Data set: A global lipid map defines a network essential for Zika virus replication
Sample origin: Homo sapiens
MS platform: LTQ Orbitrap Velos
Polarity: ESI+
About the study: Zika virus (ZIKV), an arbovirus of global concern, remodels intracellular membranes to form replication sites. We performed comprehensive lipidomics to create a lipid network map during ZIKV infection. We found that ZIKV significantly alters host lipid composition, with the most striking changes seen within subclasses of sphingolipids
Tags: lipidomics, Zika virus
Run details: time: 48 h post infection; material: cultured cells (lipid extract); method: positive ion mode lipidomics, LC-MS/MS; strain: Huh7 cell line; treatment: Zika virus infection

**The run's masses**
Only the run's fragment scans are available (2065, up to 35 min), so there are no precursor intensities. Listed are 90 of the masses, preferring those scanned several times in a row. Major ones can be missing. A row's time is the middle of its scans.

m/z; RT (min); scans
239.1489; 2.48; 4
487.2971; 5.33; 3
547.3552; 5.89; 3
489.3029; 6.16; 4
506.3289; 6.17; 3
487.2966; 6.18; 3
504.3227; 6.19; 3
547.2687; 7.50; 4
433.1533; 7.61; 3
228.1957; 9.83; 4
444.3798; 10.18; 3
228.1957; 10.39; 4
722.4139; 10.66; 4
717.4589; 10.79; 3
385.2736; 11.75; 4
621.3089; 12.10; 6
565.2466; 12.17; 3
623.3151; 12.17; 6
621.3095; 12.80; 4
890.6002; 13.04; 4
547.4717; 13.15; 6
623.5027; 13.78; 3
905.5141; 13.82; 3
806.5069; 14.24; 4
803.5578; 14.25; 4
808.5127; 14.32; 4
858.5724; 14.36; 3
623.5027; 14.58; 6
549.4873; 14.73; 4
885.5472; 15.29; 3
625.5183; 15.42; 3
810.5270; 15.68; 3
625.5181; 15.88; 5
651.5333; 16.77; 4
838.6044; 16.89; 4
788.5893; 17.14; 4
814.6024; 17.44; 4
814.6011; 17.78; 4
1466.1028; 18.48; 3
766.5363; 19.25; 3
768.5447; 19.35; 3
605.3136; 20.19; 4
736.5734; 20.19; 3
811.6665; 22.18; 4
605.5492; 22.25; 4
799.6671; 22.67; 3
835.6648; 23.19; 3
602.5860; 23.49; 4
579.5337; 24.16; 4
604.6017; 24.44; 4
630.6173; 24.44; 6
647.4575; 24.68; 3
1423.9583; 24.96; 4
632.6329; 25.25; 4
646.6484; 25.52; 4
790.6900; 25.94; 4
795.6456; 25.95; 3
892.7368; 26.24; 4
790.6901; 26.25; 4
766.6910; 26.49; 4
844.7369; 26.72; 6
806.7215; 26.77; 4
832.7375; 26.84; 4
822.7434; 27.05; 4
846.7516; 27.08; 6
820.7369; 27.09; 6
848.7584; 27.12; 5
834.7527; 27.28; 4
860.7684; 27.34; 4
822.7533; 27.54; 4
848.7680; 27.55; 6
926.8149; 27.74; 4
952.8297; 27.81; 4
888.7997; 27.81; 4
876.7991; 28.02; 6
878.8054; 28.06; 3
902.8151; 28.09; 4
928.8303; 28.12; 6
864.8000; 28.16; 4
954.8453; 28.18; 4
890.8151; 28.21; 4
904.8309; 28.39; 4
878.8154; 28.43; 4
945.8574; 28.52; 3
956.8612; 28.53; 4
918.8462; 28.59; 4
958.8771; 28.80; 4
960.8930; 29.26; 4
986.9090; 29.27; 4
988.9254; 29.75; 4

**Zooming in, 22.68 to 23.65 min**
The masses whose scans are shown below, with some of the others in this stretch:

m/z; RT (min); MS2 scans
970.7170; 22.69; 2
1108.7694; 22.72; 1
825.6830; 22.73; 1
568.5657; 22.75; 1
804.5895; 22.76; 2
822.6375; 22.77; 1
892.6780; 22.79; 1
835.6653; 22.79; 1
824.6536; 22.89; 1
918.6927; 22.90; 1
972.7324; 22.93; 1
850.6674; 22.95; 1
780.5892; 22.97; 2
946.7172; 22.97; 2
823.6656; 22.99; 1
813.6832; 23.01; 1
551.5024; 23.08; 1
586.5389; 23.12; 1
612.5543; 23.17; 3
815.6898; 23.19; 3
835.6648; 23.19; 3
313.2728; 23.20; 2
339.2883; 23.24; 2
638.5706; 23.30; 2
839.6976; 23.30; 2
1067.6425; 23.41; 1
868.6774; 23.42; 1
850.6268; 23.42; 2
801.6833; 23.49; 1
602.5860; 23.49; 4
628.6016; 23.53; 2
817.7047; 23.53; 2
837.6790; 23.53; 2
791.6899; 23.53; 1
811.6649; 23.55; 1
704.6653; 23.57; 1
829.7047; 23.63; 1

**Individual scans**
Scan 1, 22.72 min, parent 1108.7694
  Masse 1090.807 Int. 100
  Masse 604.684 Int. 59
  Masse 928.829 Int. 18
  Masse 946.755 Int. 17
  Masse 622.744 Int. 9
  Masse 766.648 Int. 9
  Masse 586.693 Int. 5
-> Best ion formula, uncertain: C58H110NO18+. A better scan would help confirm this. Some main peaks are unassigned, so the spectrum may be mixed.

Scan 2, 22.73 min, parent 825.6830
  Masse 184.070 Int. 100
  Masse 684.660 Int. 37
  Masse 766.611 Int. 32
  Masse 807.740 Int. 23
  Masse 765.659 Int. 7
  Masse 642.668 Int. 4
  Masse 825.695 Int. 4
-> Best ion formula, uncertain: C48H94N2O6P+.

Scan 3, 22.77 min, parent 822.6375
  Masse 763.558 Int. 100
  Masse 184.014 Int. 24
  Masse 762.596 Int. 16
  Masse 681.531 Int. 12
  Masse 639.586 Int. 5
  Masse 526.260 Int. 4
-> Best ion formula, uncertain: C48H89NO7P+. A better scan would help confirm this.

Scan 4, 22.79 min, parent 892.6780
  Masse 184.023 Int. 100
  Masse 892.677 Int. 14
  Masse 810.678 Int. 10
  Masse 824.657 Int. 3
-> Ion formula C52H95NO8P+; adduct and structure open. A better scan would help confirm this.

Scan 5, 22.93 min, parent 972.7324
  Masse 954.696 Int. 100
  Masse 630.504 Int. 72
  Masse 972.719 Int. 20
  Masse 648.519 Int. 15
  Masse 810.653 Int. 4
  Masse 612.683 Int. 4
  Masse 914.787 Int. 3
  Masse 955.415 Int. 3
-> A weak lead: Hex2Cer 42:2;O2, C54H101NO13, [M+H]+. A better scan would help confirm this.
Peak assignments: 648.519 C39H70NO6+; 954.696 C54H98O13+•

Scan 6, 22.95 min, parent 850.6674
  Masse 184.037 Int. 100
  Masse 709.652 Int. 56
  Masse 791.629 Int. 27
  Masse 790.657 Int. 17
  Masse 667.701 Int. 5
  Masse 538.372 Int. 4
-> Probably PC O-42:5, C50H92NO7P, as [M+H]+. A better scan would help confirm this.
Peak assignments: 184.037 C4H11NO5P+; 709.652 C48H85O3+; 791.629 C48H88O6P+

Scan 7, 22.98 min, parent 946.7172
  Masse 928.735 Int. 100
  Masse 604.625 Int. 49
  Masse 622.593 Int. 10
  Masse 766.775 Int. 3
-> Ion formula C52H100NO13+; adduct and structure open. A better scan would help confirm this. Some main peaks are unassigned, so the spectrum may be mixed.

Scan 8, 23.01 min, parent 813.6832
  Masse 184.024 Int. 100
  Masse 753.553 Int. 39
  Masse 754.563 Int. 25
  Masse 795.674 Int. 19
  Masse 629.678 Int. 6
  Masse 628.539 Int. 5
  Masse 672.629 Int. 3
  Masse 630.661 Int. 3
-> Ion formula C47H94N2O6P+; adduct and structure open.

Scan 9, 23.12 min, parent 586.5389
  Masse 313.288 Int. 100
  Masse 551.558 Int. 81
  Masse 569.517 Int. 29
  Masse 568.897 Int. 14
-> Best ion formula, uncertain: C35H72NO5+.

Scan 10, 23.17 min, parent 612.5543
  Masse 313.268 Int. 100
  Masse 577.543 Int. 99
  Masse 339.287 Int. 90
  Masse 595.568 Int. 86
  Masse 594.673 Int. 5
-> Best ion formula, uncertain: C37H74NO5+.

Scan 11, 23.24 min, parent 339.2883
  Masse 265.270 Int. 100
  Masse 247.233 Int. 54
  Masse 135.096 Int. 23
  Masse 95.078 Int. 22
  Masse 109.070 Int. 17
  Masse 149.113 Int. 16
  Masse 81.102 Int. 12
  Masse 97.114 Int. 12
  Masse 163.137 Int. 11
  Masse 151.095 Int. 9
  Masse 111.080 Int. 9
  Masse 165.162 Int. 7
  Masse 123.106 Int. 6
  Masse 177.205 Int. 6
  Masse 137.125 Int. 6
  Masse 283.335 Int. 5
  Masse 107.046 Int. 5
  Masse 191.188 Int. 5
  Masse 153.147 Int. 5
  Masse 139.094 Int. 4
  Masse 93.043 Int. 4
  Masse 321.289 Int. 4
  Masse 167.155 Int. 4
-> Ion formula C21H39O3+; adduct and structure open. A better scan would help confirm this. Some main peaks are unassigned, so the spectrum may be mixed.

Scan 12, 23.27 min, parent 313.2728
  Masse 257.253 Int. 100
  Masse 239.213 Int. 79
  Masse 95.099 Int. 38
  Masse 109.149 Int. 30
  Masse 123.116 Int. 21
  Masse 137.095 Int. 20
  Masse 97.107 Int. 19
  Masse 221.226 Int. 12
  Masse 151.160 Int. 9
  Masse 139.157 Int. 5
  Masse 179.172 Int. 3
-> Best ion formula, uncertain: C19H37O3+. A better scan would help confirm this. Some main peaks are unassigned, so the spectrum may be mixed.

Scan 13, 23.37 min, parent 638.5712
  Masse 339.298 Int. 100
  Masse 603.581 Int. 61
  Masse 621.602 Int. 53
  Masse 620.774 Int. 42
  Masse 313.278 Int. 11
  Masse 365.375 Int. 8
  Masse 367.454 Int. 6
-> Reads as inorganic or metal-containing ion.

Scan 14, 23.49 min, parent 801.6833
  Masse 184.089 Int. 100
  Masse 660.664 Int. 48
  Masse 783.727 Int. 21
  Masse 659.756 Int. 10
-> Probably PE-Cer 44:1;O2, C46H93N2O6P, as [M+H]+.
Peak assignments: 660.664 C44H86NO2+

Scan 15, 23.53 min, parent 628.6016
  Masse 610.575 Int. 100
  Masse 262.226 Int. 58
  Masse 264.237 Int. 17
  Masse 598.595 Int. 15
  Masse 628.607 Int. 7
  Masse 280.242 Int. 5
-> Ion formula C42H78NO2+; adduct and structure open. A better scan would help confirm this. Some main peaks are unassigned, so the spectrum may be mixed.

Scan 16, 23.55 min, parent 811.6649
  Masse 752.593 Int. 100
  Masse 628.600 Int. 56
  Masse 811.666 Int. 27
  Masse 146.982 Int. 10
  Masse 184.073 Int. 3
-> Probably SM 40:0;O2, C45H93N2O6P, as [M+Na]+.
Peak assignments: 146.982 C2H5NaO4P+; 752.593 C42H84NNaO6P+; 811.666 C45H93N2NaO6P+ precursor

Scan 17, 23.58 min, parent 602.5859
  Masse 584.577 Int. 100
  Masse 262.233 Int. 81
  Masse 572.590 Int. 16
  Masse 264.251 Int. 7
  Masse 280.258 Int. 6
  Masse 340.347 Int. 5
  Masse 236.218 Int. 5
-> A weak lead: Cer 40:2;O2, C40H77NO3, [M+H-H2O]+. A better scan would help confirm this.
Peak assignments: 584.577 C40H74NO+

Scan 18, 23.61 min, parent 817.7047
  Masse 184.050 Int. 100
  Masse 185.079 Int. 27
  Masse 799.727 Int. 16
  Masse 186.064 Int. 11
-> A weak lead: SM 42:1;O2, C47H95N2O6P, [M+H]+. The selected precursor is its M+2 isotope peak.

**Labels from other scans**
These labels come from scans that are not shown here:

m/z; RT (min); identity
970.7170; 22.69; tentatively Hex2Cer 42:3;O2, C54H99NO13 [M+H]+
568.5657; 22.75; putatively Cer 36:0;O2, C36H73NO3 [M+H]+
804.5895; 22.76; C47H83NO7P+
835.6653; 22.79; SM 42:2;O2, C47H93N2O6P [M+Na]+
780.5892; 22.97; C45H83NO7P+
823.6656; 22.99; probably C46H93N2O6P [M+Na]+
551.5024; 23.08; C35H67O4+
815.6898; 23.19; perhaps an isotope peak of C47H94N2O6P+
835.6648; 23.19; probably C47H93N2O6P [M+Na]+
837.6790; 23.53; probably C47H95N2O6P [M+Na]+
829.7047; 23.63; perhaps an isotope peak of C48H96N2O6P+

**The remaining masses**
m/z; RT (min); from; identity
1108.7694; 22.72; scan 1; tentatively C58H110NO18+ (the spectrum may be mixed)
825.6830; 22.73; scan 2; tentatively C48H94N2O6P+
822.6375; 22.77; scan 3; tentatively C48H89NO7P+
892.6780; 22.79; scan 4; probably C52H95NO8P+
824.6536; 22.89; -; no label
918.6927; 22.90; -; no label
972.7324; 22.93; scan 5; tentatively Hex2Cer 42:2;O2, C54H101NO13 [M+H]+
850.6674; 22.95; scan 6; likely PC O-42:5, C50H92NO7P [M+H]+
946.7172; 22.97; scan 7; probably C52H100NO13+ (the spectrum may be mixed)
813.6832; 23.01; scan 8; probably C47H94N2O6P+
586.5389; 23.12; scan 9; tentatively C35H72NO5+
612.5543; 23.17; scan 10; tentatively C37H74NO5+
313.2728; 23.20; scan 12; tentatively C19H37O3+ (the spectrum may be mixed)
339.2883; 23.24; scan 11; probably C21H39O3+ (the spectrum may be mixed)
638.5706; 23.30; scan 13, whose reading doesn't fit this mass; no label
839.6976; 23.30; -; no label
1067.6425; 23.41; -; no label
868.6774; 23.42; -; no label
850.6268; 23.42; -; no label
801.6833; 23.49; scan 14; likely PE-Cer 44:1;O2, C46H93N2O6P [M+H]+
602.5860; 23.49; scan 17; tentatively Cer 40:2;O2, C40H77NO3 [M+H-H2O]+
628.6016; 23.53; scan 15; probably C42H78NO2+ (the spectrum may be mixed)
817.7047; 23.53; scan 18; perhaps an isotope peak of C47H96N2O6P+
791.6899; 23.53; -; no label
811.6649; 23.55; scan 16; likely SM 40:0;O2, C45H93N2O6P [M+Na]+
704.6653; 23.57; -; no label